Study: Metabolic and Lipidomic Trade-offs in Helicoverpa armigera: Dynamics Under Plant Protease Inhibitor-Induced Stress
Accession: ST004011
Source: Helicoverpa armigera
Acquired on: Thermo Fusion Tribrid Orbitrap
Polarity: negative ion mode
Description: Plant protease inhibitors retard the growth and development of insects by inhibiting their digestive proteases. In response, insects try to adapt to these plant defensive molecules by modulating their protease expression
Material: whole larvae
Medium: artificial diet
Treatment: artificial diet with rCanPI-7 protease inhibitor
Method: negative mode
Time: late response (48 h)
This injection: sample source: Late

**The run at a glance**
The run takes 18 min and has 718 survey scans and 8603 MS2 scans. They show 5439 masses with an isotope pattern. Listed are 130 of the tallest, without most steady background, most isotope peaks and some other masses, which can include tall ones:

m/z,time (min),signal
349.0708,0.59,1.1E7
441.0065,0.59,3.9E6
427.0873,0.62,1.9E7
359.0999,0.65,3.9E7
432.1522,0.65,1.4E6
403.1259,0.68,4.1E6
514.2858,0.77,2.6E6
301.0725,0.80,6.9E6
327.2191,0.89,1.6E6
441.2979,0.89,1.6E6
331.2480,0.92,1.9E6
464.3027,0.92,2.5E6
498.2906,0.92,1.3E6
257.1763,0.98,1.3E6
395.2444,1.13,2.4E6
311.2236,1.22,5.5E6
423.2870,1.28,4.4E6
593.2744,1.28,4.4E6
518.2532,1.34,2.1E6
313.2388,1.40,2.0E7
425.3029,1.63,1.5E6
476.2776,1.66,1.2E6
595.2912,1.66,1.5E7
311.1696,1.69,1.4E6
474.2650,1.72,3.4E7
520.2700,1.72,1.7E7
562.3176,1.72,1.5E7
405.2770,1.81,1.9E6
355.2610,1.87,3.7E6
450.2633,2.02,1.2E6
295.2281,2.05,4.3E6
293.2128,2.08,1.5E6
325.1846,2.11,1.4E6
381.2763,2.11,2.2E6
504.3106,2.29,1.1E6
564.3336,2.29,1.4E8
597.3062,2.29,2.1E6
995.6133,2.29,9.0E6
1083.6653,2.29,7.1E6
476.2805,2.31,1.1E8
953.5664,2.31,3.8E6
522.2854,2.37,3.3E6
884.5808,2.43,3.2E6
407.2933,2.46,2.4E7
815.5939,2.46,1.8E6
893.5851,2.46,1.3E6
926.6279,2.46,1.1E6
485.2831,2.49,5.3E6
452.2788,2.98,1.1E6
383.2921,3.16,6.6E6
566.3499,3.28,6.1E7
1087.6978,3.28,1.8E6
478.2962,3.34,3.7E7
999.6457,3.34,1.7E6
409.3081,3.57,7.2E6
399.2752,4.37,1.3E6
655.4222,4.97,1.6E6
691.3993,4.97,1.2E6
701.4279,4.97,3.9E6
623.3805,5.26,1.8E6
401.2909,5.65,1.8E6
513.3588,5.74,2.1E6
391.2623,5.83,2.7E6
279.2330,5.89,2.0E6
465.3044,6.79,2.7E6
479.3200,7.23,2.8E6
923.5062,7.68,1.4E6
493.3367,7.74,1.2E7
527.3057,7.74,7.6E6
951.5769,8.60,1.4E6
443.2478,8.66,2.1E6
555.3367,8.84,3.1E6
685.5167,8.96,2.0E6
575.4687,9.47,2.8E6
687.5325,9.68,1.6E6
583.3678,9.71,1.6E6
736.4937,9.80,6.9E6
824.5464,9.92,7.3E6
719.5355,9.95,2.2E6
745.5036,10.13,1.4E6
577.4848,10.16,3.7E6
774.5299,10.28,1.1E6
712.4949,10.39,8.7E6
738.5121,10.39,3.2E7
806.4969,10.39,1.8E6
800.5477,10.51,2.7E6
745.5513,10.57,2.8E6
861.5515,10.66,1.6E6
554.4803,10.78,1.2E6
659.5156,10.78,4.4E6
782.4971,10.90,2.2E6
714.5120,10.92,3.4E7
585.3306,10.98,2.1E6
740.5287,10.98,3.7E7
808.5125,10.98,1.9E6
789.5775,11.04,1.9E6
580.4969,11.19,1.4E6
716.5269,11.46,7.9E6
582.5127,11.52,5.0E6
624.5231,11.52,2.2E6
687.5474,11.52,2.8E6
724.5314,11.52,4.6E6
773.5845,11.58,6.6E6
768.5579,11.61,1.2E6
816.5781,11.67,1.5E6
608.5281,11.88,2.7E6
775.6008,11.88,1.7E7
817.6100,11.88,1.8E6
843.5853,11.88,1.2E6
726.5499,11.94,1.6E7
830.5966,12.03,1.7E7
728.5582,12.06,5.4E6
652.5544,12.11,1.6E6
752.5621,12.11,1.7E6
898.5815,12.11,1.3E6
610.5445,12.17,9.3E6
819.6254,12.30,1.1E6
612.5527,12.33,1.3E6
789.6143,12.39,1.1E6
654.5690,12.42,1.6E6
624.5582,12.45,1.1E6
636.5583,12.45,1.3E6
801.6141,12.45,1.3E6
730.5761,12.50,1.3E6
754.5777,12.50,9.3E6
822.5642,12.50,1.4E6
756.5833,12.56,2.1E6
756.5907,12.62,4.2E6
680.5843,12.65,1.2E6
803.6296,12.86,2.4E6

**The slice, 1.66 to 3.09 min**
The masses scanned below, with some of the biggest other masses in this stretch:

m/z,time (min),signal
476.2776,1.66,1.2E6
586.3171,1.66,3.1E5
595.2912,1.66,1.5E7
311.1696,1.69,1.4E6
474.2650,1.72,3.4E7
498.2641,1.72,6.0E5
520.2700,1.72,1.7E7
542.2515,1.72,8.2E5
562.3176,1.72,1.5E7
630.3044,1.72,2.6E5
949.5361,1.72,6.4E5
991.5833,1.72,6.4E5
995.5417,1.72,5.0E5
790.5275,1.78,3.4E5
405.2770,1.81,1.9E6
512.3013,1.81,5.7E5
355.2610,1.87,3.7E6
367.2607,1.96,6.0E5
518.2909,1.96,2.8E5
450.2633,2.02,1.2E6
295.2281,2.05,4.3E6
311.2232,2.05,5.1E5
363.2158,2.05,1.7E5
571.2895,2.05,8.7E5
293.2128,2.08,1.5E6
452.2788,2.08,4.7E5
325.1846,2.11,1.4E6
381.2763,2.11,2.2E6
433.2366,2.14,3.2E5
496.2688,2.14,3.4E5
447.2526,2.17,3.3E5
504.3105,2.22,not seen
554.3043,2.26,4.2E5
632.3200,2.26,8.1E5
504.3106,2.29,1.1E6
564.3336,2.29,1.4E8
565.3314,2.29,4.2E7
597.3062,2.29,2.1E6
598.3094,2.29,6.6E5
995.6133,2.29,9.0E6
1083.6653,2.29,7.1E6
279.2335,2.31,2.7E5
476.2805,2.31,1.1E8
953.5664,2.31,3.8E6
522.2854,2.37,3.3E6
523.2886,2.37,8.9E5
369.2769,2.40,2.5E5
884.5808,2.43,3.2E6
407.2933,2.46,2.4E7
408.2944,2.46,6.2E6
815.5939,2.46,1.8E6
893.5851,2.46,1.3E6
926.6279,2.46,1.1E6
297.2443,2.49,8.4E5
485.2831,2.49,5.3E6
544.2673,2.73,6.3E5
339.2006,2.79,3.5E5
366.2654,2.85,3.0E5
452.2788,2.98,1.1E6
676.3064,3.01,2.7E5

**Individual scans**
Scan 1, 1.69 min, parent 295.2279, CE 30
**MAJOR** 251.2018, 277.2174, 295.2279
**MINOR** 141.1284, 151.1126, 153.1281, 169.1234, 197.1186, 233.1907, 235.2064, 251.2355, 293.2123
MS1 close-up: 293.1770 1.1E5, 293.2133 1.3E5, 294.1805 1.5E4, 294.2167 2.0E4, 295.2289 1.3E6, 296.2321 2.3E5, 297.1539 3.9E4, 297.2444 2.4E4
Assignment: The ion is C18H31O3-. Confidence 1.00. Class: Fatty Acyls.
Peak assignments: m/z 141.1284 C9H17O-; m/z 169.1234 C10H17O2-; m/z 197.1186 C11H17O3- (C7H14 lost); m/z 251.2018 C16H27O2- (C2H4O lost); m/z 277.2174 C18H29O2- (H2O lost); m/z 295.2279 precursor

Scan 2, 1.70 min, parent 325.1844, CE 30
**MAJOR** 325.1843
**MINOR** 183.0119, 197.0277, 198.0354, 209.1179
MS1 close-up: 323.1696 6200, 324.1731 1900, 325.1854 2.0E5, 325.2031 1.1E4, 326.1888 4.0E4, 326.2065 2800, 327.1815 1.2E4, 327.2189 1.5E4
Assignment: C18H29O3S-; most likely C18H30O3S as [M-H]-. No structure assigned. Confidence 0.90.
Peak assignments: m/z 183.0119 C8H7O3S-; m/z 197.0277 C9H9O3S-; m/z 198.0354 C9H10O3S-•; m/z 209.1179 C12H17O3-; m/z 325.1843 precursor
Ranked candidates for C18H30O3S [M-H]-: 4-dodecan-3-ylbenzenesulfonic acid, CCCCCCCCCC(CC)c1ccc(S(=O)(=O)O)cc1, p=0.14; Dodecylbenzenesulfonic acid, CCCCCCCCCCCCc1ccc(S(=O)(=O)O)cc1, p=0.05; something else, p=0.81

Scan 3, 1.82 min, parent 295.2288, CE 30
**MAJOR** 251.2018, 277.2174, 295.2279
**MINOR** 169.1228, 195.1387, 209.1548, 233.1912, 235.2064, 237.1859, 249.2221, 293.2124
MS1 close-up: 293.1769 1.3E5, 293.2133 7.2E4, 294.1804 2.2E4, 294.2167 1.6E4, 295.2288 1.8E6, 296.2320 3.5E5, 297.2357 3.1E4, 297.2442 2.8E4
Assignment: The ion is C18H31O3-. Confidence 1.00. Class: Fatty Acyls.
Peak assignments: m/z 209.1548 C13H21O2- (C5H10O lost); m/z 237.1859 C15H25O2- (C3H6O lost); m/z 251.2018 C16H27O2- (C2H4O lost); m/z 277.2174 C18H29O2- (H2O lost); m/z 295.2279 precursor

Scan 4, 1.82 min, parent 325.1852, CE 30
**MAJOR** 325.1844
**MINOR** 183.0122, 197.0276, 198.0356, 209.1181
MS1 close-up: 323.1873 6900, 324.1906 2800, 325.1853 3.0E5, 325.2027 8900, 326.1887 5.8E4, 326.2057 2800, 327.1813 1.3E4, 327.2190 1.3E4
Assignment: C18H29O3S-; most likely C18H30O3S as [M-H]-. No structure assigned. Confidence 0.98. Class: Benzene and substituted derivatives.
Peak assignments: m/z 183.0122 C8H7O3S-; m/z 197.0276 C9H9O3S-; m/z 198.0356 C9H10O3S-•; m/z 209.1181 C12H17O3-; m/z 325.1844 precursor

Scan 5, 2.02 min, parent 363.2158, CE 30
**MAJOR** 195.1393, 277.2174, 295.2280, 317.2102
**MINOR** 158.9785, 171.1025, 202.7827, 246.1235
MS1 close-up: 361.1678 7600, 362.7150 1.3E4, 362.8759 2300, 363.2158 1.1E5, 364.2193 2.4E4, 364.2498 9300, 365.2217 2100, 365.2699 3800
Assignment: The ion is C19H32NaO5-. This ion alone may not settle the call. Confidence 0.98.
Peak assignments: m/z 171.1025 C9H15O3-; m/z 195.1393 C12H19O2-; m/z 277.2174 C18H29O2- (CH3NaO3 lost); m/z 295.2280 C18H31O3- (CHNaO2 lost); m/z 317.2102 C18H30NaO3- (CH2O2 lost)

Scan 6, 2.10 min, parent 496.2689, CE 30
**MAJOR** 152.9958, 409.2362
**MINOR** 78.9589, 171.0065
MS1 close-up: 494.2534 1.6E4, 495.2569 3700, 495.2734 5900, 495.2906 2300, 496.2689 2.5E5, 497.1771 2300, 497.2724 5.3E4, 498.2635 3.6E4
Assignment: The ion is C22H43NO9P-. Confidence 1.00.
Peak assignments: m/z 78.9589 O3P-; m/z 152.9958 C3H6O5P-; m/z 171.0065 C3H8O6P-; m/z 409.2362 C19H38O7P- (C3H5NO2 lost)

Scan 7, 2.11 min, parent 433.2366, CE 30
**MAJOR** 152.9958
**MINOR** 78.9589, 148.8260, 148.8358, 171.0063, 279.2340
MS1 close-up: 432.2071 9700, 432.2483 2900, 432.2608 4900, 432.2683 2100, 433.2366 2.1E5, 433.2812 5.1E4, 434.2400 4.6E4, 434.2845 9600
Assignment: The ion is C21H38O7P-. May be an in-source fragment. Confidence 0.97.
Peak assignments: m/z 78.9589 O3P-; m/z 152.9958 C3H6O5P-

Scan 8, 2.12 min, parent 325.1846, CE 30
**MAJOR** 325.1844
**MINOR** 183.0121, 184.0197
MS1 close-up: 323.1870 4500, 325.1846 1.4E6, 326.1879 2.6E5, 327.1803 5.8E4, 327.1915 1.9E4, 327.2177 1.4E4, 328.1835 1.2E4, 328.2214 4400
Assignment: C18H29O3S-; most likely C18H30O3S as [M-H]-. No structure assigned. Confidence 0.99.
Peak assignments: m/z 183.0121 C8H7O3S-; m/z 184.0197 C8H8O3S-•; m/z 325.1844 precursor
Ranked candidates for C18H30O3S [M-H]-: 4-dodecan-3-ylbenzenesulfonic acid, CCCCCCCCCC(CC)c1ccc(S(=O)(=O)O)cc1, p=0.17; 4-dodecan-6-ylbenzenesulfonic acid, CCCCCCC(CCCCC)c1ccc(S(=O)(=O)O)cc1, p=0.12; 4-dodecan-2-ylbenzenesulfonic acid, CCCCCCCCCCC(C)c1ccc(S(=O)(=O)O)cc1, p=0.06; Dodecylbenzenesulfonic acid, CCCCCCCCCCCCc1ccc(S(=O)(=O)O)cc1, p=0.05; something else, p=0.60

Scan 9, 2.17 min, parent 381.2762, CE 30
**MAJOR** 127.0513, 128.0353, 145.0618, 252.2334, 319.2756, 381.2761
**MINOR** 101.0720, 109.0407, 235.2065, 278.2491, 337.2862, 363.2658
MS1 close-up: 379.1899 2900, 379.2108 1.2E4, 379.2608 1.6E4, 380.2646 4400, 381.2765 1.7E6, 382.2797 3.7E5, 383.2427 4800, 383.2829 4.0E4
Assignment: The ion is C21H37N2O4-. Confidence 1.00.
Peak assignments: m/z 101.0720 C4H9N2O-; m/z 109.0407 C5H5N2O-; m/z 127.0513 C5H7N2O2-; m/z 128.0353 C5H6NO3-; m/z 145.0618 C5H9N2O3-; m/z 252.2334 C16H30NO-; m/z 319.2756 C20H35N2O- (CH2O3 lost); m/z 337.2862 C20H37N2O2- (CO2 lost); m/z 363.2658 C21H35N2O3- (H2O lost); m/z 381.2761 precursor

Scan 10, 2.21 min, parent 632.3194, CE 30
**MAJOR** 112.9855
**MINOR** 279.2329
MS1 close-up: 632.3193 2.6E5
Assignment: The ion is C28H52NNaO11P-. This ion alone may not settle the call. Confidence 0.98.
Peak assignments: m/z 112.9855 C2H2NaO4-; m/z 279.2329 C18H31O2-

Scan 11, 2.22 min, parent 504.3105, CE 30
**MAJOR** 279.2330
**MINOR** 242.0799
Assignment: C25H47NO7P-; most likely C25H48NO7P as [M-H]-. No structure assigned. Confidence 0.98. Class: Glycerophospholipids.
Peak assignments: m/z 279.2330 C18H31O2-
Ranked candidates for C25H48NO7P [M-H]-: CCCCCC=CCC=CCCCCCCCC(=O)OCC(O)COP(=O)(O)OCCN(C)C (in silico), p=0.13; CCCCCC=CCC=CCCCCCCCC(=O)OC(CO)COP(=O)(O)OCCN(C)C, p=0.13; something else, p=0.74

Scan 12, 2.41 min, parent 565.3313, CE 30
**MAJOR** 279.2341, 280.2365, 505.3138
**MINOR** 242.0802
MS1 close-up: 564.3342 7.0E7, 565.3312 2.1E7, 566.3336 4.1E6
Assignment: The ion is C27H51NO9P-. The selected precursor is its M+1 isotope peak.

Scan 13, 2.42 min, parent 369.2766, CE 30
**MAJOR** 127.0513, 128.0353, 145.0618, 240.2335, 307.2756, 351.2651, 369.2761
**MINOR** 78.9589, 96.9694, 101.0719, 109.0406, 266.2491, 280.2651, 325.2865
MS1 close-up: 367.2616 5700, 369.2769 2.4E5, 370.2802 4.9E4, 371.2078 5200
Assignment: C20H37N2O4-; most likely C20H38N2O4 as [M-H]-. No structure assigned. Confidence 0.99.
Peak assignments: m/z 101.0719 C4H9N2O-; m/z 109.0406 C5H5N2O-; m/z 127.0513 C5H7N2O2-; m/z 128.0353 C5H6NO3-; m/z 145.0618 C5H9N2O3-; m/z 240.2335 C15H30NO-; m/z 307.2756 C19H35N2O- (CH2O3 lost); m/z 325.2865 C19H37N2O2- (CO2 lost); m/z 351.2651 C20H35N2O3- (H2O lost); m/z 369.2761 precursor
Ranked candidates for C20H38N2O4 [M-H]-: 5-amino-5-oxo-2-(pentadecanoylamino)pentanoic acid, CCCCCCCCCCCCCCC(=O)NC(CCC(N)=O)C(=O)O (in silico), p=0.17; something else, p=0.83

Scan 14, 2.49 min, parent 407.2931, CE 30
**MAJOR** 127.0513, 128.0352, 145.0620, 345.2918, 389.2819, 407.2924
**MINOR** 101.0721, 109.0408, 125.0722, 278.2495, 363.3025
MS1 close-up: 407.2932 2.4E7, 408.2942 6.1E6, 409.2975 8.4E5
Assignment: The ion is C23H39N2O4-. Confidence 1.00.
Peak assignments: m/z 101.0721 C4H9N2O-; m/z 109.0408 C5H5N2O-; m/z 127.0513 C5H7N2O2-; m/z 128.0352 C5H6NO3-; m/z 145.0620 C5H9N2O3-; m/z 278.2495 C18H32NO-; m/z 345.2918 C22H37N2O- (CH2O3 lost); m/z 363.3025 C22H39N2O2- (CO2 lost); m/z 389.2819 C23H37N2O3- (H2O lost); m/z 407.2924 precursor

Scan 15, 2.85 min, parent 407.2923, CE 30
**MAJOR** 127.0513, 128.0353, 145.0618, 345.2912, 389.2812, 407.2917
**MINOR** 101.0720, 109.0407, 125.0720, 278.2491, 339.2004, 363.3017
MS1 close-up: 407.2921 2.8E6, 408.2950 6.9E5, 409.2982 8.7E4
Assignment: The ion is C23H39N2O4-. Confidence 1.00.
Peak assignments: m/z 101.0720 C4H9N2O-; m/z 109.0407 C5H5N2O-; m/z 127.0513 C5H7N2O2-; m/z 128.0353 C5H6NO3-; m/z 145.0618 C5H9N2O3-; m/z 278.2491 C18H32NO-; m/z 345.2912 C22H37N2O- (CH2O3 lost); m/z 363.3017 C22H39N2O2- (CO2 lost); m/z 389.2812 C23H37N2O3- (H2O lost); m/z 407.2917 precursor

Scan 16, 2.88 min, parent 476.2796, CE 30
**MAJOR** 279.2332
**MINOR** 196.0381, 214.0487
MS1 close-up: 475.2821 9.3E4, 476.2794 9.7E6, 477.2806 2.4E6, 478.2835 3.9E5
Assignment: C23H43NO7P-; most likely C23H44NO7P as [M-H]-. No structure assigned. Confidence 1.00. Class: Glycerophospholipids.
Peak assignments: m/z 279.2332 C18H31O2-

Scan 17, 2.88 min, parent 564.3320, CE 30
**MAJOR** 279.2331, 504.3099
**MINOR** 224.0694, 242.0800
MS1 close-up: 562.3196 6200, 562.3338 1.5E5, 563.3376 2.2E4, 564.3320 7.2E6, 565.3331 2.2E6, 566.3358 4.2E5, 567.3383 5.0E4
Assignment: C27H51NO9P-; most likely C26H50NO7P as [M+HCOO]-. No structure assigned. Confidence 1.00.
Peak assignments: m/z 279.2331 C18H31O2-; m/z 504.3099 C25H47NO7P- (C2H4O2 lost)

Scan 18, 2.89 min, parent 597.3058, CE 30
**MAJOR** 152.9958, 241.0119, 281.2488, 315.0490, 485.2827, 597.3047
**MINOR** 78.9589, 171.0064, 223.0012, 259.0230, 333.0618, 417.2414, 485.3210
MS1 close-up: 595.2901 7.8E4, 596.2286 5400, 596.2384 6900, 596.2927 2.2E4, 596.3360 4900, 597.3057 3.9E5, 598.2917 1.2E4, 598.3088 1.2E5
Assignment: LPI 18:1, C27H51O12P, [M-H]-; lysophosphatidylinositol by its class-specific fragments.
Peak assignments: m/z 152.9958 C3H6O5P-; m/z 171.0064 C3H8O6P-; m/z 223.0012 C6H8O7P-; m/z 241.0119 C6H10O8P-; m/z 259.0230 C6H12O9P-; m/z 281.2488 C18H33O2-; m/z 417.2414 C21H38O6P-; m/z 597.3047 precursor

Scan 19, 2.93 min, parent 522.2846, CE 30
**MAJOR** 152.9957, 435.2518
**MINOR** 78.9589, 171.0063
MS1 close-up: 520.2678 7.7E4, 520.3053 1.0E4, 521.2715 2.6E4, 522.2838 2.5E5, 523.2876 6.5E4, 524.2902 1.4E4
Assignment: Comes out with scan 16, and the two masses fit one molecule, C23H44NO7P, as [M-H]- there and [M+HCOO]- here. So this ion is probably C24H45NO9P-.
Peak assignments: m/z 152.9957 C3H6O5P-; m/z 171.0063 C3H8O6P-; m/z 435.2518 C21H40O7P- (C3H5NO2 lost)

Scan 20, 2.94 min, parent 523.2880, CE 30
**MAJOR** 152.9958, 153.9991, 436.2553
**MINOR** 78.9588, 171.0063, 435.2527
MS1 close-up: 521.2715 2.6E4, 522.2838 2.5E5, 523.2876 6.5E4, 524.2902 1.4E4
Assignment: The ion is C24H45NO9P-. Confidence 0.98. Class: Glycerophospholipids. The selected precursor is its M+1 isotope peak.

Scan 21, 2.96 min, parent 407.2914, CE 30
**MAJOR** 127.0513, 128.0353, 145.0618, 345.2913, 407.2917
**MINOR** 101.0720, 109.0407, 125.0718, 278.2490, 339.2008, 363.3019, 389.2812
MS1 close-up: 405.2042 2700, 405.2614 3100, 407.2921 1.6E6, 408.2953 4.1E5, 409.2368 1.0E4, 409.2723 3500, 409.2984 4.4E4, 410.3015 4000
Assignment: The ion is C23H39N2O4-. Confidence 1.00.
Peak assignments: m/z 101.0720 C4H9N2O-; m/z 109.0407 C5H5N2O-; m/z 127.0513 C5H7N2O2-; m/z 128.0353 C5H6NO3-; m/z 145.0618 C5H9N2O3-; m/z 278.2490 C18H32NO-; m/z 345.2913 C22H37N2O- (CH2O3 lost); m/z 363.3019 C22H39N2O2- (CO2 lost); m/z 389.2812 C23H37N2O3- (H2O lost); m/z 407.2917 precursor

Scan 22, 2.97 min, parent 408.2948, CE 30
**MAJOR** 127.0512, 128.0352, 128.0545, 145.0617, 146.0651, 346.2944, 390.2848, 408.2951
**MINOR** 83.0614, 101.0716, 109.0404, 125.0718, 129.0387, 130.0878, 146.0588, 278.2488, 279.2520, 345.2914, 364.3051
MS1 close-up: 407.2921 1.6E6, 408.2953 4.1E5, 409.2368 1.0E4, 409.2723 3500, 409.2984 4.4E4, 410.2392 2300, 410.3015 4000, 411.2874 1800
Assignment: Likely the lipid FA 18:2 amide of glutamine (C23H40N2O4, [M-H]-). The selected precursor is its M+1 isotope peak. Confidence 0.85.

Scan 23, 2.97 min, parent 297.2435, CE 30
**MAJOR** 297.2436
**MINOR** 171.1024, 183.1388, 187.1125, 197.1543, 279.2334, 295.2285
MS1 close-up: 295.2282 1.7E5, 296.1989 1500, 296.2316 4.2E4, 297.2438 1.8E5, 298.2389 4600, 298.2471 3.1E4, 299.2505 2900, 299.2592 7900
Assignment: The ion is C18H33O3-. Confidence 1.00.
Peak assignments: m/z 171.1024 C9H15O3-; m/z 183.1388 C11H19O2-; m/z 197.1543 C12H21O2-; m/z 279.2334 C18H31O2- (H2O lost); m/z 297.2436 precursor

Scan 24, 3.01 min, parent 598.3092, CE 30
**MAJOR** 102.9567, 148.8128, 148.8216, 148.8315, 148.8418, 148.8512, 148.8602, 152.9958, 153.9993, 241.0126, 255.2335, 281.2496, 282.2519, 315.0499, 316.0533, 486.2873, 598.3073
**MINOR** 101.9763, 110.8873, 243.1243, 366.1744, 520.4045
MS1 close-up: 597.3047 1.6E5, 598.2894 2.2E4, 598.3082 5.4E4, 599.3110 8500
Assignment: The ion is C27H50O12P-. The selected precursor is its M+1 isotope peak.

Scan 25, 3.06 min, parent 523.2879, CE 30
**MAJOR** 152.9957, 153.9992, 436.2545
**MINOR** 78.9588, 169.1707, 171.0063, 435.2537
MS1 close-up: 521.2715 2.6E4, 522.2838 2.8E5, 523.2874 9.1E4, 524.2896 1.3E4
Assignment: The ion is C24H45NO9P-. Confidence 0.98. Class: Glycerophospholipids. The selected precursor is its M+1 isotope peak.

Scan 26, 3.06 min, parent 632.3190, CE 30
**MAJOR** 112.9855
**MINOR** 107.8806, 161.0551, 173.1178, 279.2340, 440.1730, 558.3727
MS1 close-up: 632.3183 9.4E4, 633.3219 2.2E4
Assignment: Elutes with scan 17, and together they fit one molecule, C26H50NO7P, as [M+HCOO]- there and [M+HCOO+HCOONa]- here. The ion is then C28H52NNaO11P-.
Peak assignments: m/z 112.9855 C2H2NaO4-; m/z 279.2340 C18H31O2-

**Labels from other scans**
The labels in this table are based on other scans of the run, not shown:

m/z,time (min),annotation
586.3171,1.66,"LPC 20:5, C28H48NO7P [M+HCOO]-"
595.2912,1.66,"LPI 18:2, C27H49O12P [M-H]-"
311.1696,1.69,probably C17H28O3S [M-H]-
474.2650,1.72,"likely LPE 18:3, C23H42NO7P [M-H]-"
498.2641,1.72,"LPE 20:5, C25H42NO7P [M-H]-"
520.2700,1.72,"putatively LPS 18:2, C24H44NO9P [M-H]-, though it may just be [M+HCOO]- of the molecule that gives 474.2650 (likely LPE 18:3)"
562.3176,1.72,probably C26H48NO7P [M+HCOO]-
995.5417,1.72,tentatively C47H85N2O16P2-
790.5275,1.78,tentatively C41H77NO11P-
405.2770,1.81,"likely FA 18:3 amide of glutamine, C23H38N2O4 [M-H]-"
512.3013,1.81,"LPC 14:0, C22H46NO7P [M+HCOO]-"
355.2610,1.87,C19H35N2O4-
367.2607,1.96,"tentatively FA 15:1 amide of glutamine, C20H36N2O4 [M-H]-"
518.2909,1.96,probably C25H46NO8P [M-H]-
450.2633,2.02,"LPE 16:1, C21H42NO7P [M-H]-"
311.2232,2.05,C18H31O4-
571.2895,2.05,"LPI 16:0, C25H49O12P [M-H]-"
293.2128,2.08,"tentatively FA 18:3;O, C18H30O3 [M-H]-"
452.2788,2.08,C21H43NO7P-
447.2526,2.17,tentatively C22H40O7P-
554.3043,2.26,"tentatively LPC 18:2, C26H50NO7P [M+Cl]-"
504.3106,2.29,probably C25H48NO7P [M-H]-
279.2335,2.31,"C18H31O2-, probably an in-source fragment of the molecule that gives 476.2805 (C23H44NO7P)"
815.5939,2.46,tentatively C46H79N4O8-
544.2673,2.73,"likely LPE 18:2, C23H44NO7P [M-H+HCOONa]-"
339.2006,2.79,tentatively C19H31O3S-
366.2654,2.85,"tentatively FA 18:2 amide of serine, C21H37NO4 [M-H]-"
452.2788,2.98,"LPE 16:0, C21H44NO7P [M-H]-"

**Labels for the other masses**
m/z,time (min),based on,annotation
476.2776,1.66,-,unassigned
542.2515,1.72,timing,probably [M-H+HCOONa]- of the molecule that gives 474.2650 (likely LPE 18:3)
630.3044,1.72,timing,probably [M+HCOO+HCOONa]- of the molecule that gives 562.3176 (C26H48NO7P)
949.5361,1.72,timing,probably [2M-H]- of the molecule that gives 474.2650 (likely LPE 18:3)
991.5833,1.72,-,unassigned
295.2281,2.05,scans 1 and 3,C18H31O3-
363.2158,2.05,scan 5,probably C19H32NaO5-
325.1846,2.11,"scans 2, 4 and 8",probably C18H30O3S [M-H]-
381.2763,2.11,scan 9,C21H37N2O4-
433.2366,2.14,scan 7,C21H38O7P-
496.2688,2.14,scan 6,C22H43NO9P-
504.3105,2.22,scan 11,"probably C25H48NO7P [M-H]- (not in the survey scan, so doubtful)"
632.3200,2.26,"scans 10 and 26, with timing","probably C28H52NNaO11P-, though it may just be [M+CF3COO]- of the molecule that gives 554.3043 (tentatively LPC 18:2)"
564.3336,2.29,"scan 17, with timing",probably [M+HCOO]- of the molecule that gives 554.3043 (tentatively LPC 18:2)
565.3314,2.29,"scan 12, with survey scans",probably an isotope peak of 564.3336
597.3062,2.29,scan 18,"LPI 18:1, C27H51O12P [M-H]-"
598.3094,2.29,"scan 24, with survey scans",probably an isotope peak of 597.3062
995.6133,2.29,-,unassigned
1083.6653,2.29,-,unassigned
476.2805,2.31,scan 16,probably C23H44NO7P [M-H]-
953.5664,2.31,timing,probably [2M-H]- of the molecule that gives 476.2805 (C23H44NO7P)
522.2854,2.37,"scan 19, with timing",probably [M+HCOO]- of the molecule that gives 476.2805 (C23H44NO7P)
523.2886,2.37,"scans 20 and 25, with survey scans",probably an isotope peak of 522.2854
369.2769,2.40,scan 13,probably C20H38N2O4 [M-H]-
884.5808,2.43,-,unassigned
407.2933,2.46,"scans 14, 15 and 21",C23H39N2O4-
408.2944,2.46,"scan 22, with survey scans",probably an isotope peak of 407.2933
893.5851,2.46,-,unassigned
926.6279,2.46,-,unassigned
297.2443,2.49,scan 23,C18H33O3-
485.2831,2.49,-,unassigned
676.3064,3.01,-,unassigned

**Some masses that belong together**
- At 1.72 min, 3 masses probably come from one molecule, likely LPE 18:3 (C23H42NO7P): 474.2650 [M-H]-, 542.2515 [M-H+HCOONa]- and 949.5361 [2M-H]-.
- At 1.72 min, 2 masses probably come from one molecule, C26H48NO7P: 562.3176 [M+HCOO]- and 630.3044 [M+HCOO+HCOONa]-.
- At 2.26 min, 2 masses probably come from one molecule, tentatively LPC 18:2 (C26H50NO7P): 554.3043 [M+Cl]- and 564.3336 [M+HCOO]-.
- At 2.31 min, 4 masses probably come from one molecule, C23H44NO7P: 476.2805 [M-H]-, 522.2854 [M+HCOO]-, 953.5664 [2M-H]- and 279.2335 fragment.